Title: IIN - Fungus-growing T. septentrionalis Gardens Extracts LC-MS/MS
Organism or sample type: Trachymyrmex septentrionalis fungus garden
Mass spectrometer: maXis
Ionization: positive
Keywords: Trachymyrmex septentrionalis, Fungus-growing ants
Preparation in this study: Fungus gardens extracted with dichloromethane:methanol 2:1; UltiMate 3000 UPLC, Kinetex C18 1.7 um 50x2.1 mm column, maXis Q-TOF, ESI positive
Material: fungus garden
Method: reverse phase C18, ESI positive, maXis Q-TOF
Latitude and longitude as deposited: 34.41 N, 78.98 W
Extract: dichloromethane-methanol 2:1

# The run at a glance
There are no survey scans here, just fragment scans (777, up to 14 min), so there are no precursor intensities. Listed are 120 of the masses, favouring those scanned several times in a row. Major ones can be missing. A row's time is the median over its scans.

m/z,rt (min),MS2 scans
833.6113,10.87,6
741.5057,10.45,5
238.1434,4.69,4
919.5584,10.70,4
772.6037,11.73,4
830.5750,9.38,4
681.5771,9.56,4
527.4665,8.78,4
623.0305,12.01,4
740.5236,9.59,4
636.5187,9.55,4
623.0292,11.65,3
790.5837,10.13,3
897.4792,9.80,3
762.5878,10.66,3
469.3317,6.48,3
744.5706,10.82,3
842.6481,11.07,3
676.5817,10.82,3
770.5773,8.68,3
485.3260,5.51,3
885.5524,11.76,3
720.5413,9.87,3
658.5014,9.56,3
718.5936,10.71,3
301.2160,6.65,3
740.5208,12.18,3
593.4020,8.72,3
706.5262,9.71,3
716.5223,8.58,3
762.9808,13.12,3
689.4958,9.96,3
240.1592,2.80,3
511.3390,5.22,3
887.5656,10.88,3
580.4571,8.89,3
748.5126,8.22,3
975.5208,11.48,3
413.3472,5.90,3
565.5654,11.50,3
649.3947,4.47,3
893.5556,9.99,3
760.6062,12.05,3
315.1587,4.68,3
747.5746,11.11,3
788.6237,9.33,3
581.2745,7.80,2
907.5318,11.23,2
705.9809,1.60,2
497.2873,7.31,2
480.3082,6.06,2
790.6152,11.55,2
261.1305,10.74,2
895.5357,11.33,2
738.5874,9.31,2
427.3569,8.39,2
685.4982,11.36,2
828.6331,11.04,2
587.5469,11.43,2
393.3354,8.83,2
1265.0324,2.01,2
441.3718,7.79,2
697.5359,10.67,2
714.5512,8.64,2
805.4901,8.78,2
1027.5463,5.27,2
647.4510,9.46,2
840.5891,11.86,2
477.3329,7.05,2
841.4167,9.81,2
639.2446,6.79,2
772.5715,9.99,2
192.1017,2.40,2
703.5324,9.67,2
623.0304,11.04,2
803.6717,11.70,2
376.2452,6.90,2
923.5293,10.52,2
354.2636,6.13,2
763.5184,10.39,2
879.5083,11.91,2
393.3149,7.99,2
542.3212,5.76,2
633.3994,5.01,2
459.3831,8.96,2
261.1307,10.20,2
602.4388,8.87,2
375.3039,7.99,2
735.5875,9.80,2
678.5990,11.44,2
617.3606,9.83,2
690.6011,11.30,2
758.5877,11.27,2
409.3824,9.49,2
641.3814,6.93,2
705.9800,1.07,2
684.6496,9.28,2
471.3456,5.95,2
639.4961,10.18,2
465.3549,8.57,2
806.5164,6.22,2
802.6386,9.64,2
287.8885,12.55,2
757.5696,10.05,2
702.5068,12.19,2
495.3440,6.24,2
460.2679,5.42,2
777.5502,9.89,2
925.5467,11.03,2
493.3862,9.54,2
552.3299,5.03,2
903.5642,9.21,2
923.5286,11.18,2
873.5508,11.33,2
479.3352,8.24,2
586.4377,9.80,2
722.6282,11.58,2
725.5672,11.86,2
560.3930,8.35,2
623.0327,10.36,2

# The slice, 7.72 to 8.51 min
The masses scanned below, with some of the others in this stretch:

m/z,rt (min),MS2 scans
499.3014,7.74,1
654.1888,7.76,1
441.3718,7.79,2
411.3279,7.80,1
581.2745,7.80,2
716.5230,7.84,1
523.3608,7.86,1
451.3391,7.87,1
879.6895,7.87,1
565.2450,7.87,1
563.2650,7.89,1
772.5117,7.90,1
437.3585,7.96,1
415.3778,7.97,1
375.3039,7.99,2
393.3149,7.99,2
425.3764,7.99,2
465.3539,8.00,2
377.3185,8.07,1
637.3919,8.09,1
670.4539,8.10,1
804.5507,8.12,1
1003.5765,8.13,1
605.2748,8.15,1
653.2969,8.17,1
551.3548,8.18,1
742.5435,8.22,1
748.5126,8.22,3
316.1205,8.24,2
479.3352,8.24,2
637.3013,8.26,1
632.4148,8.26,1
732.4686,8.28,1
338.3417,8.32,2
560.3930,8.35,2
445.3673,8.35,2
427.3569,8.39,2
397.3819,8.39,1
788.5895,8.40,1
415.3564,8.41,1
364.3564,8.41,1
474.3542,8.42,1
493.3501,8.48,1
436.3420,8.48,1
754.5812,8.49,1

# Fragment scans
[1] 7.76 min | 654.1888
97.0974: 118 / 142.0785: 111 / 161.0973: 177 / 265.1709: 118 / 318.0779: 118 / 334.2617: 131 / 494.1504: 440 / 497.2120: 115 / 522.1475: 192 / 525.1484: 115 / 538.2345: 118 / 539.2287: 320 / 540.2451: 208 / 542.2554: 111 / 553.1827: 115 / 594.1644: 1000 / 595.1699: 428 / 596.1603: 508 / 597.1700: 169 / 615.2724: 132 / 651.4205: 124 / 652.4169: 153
Losses from the precursor: C2H4O2 to 594.1644, C5H7NO3 to 525.1484, C5H8O4 to 522.1475.

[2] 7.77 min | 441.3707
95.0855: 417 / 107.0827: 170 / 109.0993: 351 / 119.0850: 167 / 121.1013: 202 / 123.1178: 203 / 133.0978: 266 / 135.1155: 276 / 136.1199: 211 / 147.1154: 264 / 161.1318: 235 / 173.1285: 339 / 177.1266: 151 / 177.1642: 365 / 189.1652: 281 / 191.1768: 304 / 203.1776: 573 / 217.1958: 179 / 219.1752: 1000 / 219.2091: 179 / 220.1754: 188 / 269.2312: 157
Composition C30H49O2+; not identified further.
Annotated peaks: 95.0855 = C7H11+ | 119.0850 = C9H11+ | 121.1013 = C9H13+ | 123.1178 = C9H15+ | 135.1155 = C10H15+ | 147.1154 = C11H15+ | 161.1318 = C12H17+ | 177.1266 = C12H17O+ | 177.1642 = C13H21+ | 189.1652 = C14H21+ | 203.1776 = C15H23+ | 217.1958 = C16H25+ | 219.1752 = C15H23O+ | 219.2091 = C16H27+

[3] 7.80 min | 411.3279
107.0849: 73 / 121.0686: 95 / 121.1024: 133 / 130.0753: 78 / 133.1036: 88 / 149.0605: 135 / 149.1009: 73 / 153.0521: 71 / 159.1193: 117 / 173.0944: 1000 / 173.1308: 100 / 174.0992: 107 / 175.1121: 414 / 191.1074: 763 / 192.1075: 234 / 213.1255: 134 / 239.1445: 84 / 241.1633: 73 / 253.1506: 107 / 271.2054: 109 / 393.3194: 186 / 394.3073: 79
Best ion formula, uncertain: C28H43O2+.

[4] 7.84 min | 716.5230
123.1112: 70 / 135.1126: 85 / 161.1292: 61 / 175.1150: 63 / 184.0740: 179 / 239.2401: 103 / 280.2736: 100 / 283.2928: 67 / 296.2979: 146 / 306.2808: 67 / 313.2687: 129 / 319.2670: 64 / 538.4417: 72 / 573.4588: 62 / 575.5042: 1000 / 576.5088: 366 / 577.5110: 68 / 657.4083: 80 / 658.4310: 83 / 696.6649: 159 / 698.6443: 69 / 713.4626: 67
Composition C39H75NO8P+; not identified further. Likely class: Glycerophospholipids.
Annotated peaks: 306.2808 = C20H36NO+ | 575.5042 = C37H67O4+

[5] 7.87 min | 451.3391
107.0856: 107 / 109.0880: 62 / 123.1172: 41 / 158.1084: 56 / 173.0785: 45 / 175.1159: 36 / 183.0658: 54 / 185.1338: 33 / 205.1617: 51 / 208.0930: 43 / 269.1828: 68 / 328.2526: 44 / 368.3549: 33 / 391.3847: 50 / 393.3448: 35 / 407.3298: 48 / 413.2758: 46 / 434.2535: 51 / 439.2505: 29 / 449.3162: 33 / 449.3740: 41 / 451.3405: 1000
Small ions: 123.1172 C9H15+, 107.0856 C8H11+.

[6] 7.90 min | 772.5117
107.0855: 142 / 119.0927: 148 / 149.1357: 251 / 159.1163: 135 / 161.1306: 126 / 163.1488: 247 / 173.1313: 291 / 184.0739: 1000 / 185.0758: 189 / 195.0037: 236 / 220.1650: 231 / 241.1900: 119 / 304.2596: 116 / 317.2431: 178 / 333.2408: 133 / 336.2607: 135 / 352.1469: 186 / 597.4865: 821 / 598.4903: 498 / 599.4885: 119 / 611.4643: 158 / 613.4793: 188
Likely the lipid PS 35:3 (C41H74NO10P, [M+H]+).
Annotated peaks: 107.0855 = C8H11+ | 159.1163 = C12H15+ | 163.1488 = C12H19+ | 173.1313 = C13H17+ | 184.0739 = C5H15NO4P+ | 195.0037 = C5H8O6P+ | 333.2408 = C21H33O3+ | 598.4903 = C35H69NO4P+

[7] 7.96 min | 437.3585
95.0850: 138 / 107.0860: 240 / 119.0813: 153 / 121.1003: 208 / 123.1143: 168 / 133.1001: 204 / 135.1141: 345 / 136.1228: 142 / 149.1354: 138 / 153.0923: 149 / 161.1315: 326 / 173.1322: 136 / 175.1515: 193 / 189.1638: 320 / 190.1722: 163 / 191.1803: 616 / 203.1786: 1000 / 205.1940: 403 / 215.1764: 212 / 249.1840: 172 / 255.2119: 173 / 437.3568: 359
Small ions: 153.0923 C9H13O2+, 107.0860 C8H11+.

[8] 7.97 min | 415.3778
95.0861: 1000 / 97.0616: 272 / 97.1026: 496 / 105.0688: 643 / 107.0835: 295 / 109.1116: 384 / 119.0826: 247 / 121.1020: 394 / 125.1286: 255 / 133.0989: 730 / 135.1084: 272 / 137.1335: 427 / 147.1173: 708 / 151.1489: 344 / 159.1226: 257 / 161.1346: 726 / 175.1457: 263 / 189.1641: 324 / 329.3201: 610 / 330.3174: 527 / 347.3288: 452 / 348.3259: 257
Small ions: 159.1226 C6H15N4O+, 151.1489 C11H19+, 147.1173 C11H15+, 137.1335 C10H17+, 121.1020 C9H13+, 95.0861 C7H11+.

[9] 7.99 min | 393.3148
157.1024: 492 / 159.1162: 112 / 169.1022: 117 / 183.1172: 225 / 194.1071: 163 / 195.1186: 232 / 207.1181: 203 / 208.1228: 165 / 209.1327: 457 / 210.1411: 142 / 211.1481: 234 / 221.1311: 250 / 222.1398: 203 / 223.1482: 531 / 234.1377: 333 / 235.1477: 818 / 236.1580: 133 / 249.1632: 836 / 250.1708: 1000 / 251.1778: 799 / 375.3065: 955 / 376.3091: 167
Best ion formula, uncertain: C28H41O+.
Annotated peaks: 157.1024 = C12H13+ | 159.1162 = C12H15+ | 169.1022 = C13H13+ | 183.1172 = C14H15+ | 207.1181 = C16H15+ | 209.1327 = C16H17+ | 211.1481 = C16H19+ | 221.1311 = C17H17+ | 223.1482 = C17H19+ | 235.1477 = C18H19+ | 249.1632 = C19H21+ | 251.1778 = C19H23+ | 375.3065 = C28H39+ loss of H2O

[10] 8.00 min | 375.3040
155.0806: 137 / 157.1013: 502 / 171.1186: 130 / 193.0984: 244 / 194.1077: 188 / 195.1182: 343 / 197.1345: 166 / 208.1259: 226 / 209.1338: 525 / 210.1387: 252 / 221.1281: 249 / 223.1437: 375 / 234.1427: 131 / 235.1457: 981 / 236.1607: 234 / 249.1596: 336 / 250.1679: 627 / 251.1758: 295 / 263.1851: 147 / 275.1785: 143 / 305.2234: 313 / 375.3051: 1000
Best ion formula, uncertain: C28H39+. Another ion of the same compound would help confirm this. Some main peaks are unassigned, so the spectrum may be mixed.

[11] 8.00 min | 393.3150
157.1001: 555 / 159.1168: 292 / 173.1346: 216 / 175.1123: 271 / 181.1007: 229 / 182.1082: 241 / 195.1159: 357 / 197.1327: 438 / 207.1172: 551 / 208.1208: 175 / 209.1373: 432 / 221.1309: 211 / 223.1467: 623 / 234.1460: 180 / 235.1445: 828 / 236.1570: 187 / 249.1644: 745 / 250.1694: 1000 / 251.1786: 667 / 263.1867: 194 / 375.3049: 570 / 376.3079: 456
Best ion formula, uncertain: C28H41O+.
Annotated peaks: 157.1001 = C12H13+ | 159.1168 = C12H15+ | 175.1123 = C12H15O+ | 181.1007 = C14H13+ | 195.1159 = C15H15+ | 197.1327 = C15H17+ | 207.1172 = C16H15+ | 221.1309 = C17H17+ | 223.1467 = C17H19+ | 249.1644 = C19H21+ | 251.1786 = C19H23+ | 375.3049 = C28H39+ loss of H2O

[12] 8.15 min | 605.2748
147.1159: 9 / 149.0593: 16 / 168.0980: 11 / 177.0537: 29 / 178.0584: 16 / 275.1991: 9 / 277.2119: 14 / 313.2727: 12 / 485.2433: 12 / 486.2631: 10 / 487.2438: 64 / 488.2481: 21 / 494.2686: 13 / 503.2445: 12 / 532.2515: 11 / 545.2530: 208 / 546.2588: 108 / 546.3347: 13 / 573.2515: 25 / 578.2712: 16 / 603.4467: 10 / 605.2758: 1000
Losses from the precursor: CH4O to 573.2515, C2H4O2 to 545.2530.

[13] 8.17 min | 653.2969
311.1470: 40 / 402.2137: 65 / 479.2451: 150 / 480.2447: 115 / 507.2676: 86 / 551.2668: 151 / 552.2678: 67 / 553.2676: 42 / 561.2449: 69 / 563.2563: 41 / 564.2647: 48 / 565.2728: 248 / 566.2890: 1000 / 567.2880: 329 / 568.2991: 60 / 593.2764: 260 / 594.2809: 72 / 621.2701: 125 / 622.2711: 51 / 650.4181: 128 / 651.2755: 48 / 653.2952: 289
Likely formula C37H40N4O7 ([M+H]+, ion C37H41N4O7+). Likely class: Tetrapyrroles and derivatives.
Annotated peaks: 311.1470 = C16H23O6+ | 480.2447 = C34H30N3+ | 551.2668 = C33H35N4O4+ | 563.2563 = C35H35N2O5+ loss of C2H6N2O2 | 565.2728 = C35H37N2O5+ loss of C2H4N2O2 | 567.2880 = C35H39N2O5+ loss of C2H2N2O2 | 593.2764 = C35H37N4O5+ loss of C2H4O2 | 621.2701 = C36H37N4O6+ loss of CH4O | 653.2952 = C37H41N4O7+ (precursor)
Candidates for C37H40N4O7 [M+H]+, with the chance of each: C=Cc1c(C)c2cc3nc(c4c5nc(cc6[nH]c(cc1[nH]2)c(C)c6CC)C(C)=C5C(=O)OC4(OC)C(=O)OC)C(CCC(=O)OC)C3C: 0.15 | C=Cc1c(C)c2cc3nc(c(C(=O)C(=O)OC)c4nc(cc5[nH]c(cc1[nH]2)c(C)c5CC)C(C)=C4C(=O)OC)C(CCC(=O)OC)C3C (in silico): 0.05 | none of these: 0.80

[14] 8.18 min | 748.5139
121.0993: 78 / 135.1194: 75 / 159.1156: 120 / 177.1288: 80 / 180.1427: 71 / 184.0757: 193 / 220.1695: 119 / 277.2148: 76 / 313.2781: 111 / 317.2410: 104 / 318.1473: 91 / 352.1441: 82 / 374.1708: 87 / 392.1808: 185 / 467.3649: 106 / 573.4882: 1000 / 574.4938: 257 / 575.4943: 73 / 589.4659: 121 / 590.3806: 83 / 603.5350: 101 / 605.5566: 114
Likely formula C39H71O10P ([M+NH4]+, ion C39H75NO10P+). Likely class: Glycerophospholipids.
Annotated peaks: 159.1156 = C12H15+ | 184.0757 = C12H10NO+ | 220.1695 = C14H22NO+ | 277.2148 = C18H29O2+ | 374.1708 = C17H29NO6P+ | 467.3649 = C28H52O3P+ | 573.4882 = C37H65O4+ | 590.3806 = C30H57NO8P+

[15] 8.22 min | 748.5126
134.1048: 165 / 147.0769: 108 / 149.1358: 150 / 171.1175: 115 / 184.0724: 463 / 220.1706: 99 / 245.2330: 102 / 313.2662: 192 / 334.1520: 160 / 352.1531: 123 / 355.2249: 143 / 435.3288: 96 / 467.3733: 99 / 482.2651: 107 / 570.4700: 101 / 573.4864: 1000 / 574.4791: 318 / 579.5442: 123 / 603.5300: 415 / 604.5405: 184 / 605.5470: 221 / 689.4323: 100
Likely the lipid PS 33:1 (C39H74NO10P, [M+H]+).
Annotated peaks: 171.1175 = C13H15+ | 184.0724 = C5H15NO4P+ | 220.1706 = C14H22NO+ | 435.3288 = C23H47O7+ | 467.3733 = C28H51O5+ | 570.4700 = C33H64NO6+ | 573.4864 = C37H65O4+

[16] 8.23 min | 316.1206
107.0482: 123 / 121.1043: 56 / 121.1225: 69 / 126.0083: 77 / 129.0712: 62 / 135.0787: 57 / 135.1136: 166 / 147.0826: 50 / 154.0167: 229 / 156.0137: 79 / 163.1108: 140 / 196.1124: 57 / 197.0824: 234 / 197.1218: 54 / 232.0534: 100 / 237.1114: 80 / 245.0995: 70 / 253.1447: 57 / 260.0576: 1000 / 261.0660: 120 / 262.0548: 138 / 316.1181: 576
[M+H]+ of C17H18ClN3O, probably Bumetrizole, Cc1cc(-n2nc3ccc(Cl)cc3n2)c(O)c(C(C)(C)C)c1. Likely class: Azoles.
Annotated peaks: 107.0482 = C7H7O+ | 154.0167 = C6H5ClN3+ (*n1nc2ccc(Cl)cc2n1) | 163.1108 = C11H15O+ (*c1cc(C)cc(C(C)(C)C)c1O) | 196.1124 = C14H14N+ | 197.0824 = C10H14ClN2+ | 232.0534 = C13H11ClNO+ loss of C4H8N2 | 260.0576 = C13H11ClN3O+ (*c1cc(C)cc(-n2nc3ccc(Cl)cc3n2)c1O) | 316.1181 = C17H19ClN3O+ (precursor)
Candidates for C17H18ClN3O [M+H]+, with the chance of each: Bumetrizole, Cc1cc(-n2nc3ccc(Cl)cc3n2)c(O)c(C(C)(C)C)c1: 0.82 | none of these: 0.18

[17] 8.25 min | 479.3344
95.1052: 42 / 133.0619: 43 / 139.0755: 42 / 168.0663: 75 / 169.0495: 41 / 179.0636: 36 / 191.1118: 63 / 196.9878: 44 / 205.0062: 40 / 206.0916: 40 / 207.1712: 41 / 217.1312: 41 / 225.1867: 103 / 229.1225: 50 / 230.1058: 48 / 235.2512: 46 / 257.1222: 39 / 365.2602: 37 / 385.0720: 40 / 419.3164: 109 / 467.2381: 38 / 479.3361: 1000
Losses from the precursor: C2H4O2 to 419.3164.

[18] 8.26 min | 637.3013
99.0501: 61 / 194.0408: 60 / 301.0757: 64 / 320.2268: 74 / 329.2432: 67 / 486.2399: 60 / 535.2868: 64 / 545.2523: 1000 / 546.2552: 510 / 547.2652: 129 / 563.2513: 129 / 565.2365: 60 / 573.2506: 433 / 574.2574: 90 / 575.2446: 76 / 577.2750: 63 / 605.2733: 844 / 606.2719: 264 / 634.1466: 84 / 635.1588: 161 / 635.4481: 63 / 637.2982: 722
Likely formula C37H40N4O6 ([M+H]+, ion C37H41N4O6+). Likely class: Tetrapyrroles and derivatives.
Annotated peaks: 194.0408 = C4H8N3O6+ | 545.2523 = C34H33N4O3+ loss of C3H8O3 | 546.2552 = C31H36N3O6+ loss of C6H5N | 563.2513 = C35H35N2O5+ loss of C2H6N2O | 573.2506 = C35H33N4O4+ | 605.2733 = C36H37N4O5+ loss of CH4O | 637.2982 = C37H41N4O6+ (precursor)
Candidates for C37H40N4O6 [M+H]+, with the chance of each: C=Cc1c(C)c2cc3[nH]c(cc4nc(c(CC(=O)OC)c5nc(cc1[nH]2)C(C)=C5C(=O)OC)C(CCC(=O)OC)C4C)c(C)c3C=C: 0.33 | C=Cc1cc2cc3[nH]c(cc4nc(cc5nc(cc1[nH]2)C(C)=C5CCC(=O)OC)C(CCC(=O)OC)=C4C)c(C)c3CCC(=O)OC: 0.03 | none of these: 0.64

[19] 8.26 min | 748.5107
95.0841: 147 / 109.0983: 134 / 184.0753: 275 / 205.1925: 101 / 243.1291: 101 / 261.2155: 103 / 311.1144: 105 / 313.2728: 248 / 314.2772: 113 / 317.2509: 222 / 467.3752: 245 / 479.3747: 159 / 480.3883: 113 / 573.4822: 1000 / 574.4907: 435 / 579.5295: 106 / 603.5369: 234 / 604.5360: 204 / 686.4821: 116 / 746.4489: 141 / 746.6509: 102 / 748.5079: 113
Tentatively the lipid PS 33:1 (C39H74NO10P, [M+H]+).
Annotated peaks: 95.0841 = C7H11+ | 184.0753 = C12H10NO+ | 313.2728 = C19H37O3+ | 467.3752 = C28H51O5+ | 479.3747 = C29H51O5+ | 480.3883 = C25H54NO7+ | 574.4907 = C33H69NO4P+ | 748.5079 = C39H75NO10P+ (precursor)

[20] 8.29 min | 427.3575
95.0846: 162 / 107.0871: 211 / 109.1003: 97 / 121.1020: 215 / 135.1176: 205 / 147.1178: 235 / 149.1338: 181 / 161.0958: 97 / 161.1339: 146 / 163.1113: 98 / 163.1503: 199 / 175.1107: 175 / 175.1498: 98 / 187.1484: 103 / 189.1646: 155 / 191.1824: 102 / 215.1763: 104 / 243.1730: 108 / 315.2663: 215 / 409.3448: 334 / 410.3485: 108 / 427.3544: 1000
Best ion formula, uncertain: C29H47O2+.
Annotated peaks: 95.0846 = C7H11+ | 109.1003 = C8H13+ | 121.1020 = C9H13+ | 135.1176 = C10H15+ | 147.1178 = C11H15+ | 161.0958 = C11H13O+ | 163.1113 = C11H15O+ | 175.1107 = C12H15O+ | 187.1484 = C14H19+ | 189.1646 = C14H21+ | 243.1730 = C17H23O+ | 315.2663 = C22H35O+ | 409.3448 = C29H45O+ loss of H2O | 427.3544 = C29H47O2+ (precursor)

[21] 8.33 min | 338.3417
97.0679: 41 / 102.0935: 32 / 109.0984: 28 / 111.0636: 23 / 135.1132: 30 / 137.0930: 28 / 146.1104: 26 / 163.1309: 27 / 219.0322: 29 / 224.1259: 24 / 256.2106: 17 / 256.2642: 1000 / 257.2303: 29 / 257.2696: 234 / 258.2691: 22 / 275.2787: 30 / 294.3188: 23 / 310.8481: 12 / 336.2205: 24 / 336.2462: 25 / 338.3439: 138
Tentatively N-cyclohexylhexadecanamide, CCCCCCCCCCCCCCCC(=O)NC1CCCCC1 or a related isomer (C22H43NO, [M+H]+). A better scan would help confirm this.
Annotated peaks: 256.2642 = C16H34NO+ loss of C6H10 | 338.3439 = C22H44NO+ (precursor)

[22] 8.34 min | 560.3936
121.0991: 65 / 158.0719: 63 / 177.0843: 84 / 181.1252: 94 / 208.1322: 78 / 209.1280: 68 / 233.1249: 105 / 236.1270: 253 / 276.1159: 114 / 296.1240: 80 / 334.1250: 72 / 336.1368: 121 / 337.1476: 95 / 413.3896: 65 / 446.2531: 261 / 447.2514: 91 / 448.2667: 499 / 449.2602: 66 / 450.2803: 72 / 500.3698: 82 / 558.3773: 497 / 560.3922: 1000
Likely formula C31H55NO6 ([M+Na]+, ion C31H55NNaO6+). A better scan would help confirm this.
Annotated peaks: 334.1250 = C15H21NNaO6+ | 446.2531 = C23H37NNaO6+ | 448.2667 = C23H39NNaO6+ | 450.2803 = C23H41NNaO6+ | 500.3698 = C29H51NNaO4+ loss of C2H4O2 | 560.3922 = C31H55NNaO6+ (precursor)

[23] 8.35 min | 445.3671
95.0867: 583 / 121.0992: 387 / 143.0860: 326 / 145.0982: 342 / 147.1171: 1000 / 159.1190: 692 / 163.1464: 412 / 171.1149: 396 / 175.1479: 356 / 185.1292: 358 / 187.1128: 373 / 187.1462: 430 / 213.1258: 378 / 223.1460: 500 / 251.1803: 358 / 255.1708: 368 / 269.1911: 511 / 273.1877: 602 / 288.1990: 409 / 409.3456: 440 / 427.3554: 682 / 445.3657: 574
Composition C29H49O3+; not identified further.

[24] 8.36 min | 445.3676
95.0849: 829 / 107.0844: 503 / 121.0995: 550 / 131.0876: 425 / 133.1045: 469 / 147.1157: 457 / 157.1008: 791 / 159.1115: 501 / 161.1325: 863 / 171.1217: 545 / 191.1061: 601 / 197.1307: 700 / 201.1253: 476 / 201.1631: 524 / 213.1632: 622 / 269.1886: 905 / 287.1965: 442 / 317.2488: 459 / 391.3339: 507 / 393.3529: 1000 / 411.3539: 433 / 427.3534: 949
Best ion formula, uncertain: C29H49O3+.

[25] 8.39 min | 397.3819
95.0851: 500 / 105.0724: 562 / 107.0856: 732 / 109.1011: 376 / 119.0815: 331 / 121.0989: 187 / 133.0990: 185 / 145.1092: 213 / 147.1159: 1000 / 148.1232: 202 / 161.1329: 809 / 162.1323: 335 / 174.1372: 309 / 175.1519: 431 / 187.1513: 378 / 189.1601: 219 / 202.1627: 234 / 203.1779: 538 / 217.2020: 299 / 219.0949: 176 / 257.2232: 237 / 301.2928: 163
Best ion formula, uncertain: C29H49+. Some main peaks are unassigned, so the spectrum may be mixed.

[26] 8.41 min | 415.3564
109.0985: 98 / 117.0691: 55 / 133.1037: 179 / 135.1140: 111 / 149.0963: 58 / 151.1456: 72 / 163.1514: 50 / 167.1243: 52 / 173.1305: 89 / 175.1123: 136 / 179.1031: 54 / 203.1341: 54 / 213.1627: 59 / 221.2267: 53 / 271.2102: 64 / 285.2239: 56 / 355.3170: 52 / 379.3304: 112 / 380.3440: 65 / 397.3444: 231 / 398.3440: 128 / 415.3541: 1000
Composition C28H47O2+; not identified further.

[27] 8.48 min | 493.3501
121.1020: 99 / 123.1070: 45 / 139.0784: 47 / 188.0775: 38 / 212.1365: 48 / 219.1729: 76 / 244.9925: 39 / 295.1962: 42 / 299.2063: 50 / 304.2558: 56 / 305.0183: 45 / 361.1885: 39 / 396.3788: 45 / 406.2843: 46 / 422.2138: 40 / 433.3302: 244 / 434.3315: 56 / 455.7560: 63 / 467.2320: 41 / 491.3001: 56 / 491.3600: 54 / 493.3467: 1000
Best ion formula, uncertain: C27H50NaO6+.

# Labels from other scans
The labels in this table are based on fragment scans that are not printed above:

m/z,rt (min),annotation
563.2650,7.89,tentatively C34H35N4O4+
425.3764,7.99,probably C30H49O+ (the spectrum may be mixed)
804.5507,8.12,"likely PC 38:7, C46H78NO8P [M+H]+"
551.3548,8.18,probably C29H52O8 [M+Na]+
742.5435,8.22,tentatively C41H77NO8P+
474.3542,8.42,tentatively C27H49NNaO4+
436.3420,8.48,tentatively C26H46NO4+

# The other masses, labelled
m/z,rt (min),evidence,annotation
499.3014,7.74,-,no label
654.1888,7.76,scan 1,no label
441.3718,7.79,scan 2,C30H49O2+
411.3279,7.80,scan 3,tentatively C28H43O2+
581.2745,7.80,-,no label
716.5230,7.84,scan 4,C39H75NO8P+
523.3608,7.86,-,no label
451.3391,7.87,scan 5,no label
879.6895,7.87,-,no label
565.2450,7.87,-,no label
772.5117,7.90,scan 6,"likely PS 35:3, C41H74NO10P [M+H]+"
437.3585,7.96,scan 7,no label
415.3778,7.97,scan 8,no label
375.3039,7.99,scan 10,tentatively C28H39+ (the spectrum may be mixed)
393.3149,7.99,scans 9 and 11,tentatively C28H41O+
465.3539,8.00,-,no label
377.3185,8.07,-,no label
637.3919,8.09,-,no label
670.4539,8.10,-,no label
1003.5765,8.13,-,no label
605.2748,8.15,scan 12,no label
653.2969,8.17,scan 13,probably C37H40N4O7 [M+H]+
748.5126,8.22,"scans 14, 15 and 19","likely PS 33:1, C39H74NO10P [M+H]+"
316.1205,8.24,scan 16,"likely Bumetrizole, C17H18ClN3O [M+H]+, usually a lab contaminant"
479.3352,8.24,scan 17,no label
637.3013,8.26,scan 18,probably C37H40N4O6 [M+H]+
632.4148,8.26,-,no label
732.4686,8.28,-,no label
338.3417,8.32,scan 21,"tentatively N-cyclohexylhexadecanamide or an isomer, C22H43NO [M+H]+, usually a lab contaminant"
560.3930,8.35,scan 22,probably C31H55NO6 [M+Na]+
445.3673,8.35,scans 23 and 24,probably C29H49O3+
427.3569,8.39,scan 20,tentatively C29H47O2+
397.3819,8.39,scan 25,tentatively C29H49+ (the spectrum may be mixed)
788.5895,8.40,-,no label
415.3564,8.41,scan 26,probably C28H47O2+
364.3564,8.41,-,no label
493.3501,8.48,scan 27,tentatively C27H50NaO6+
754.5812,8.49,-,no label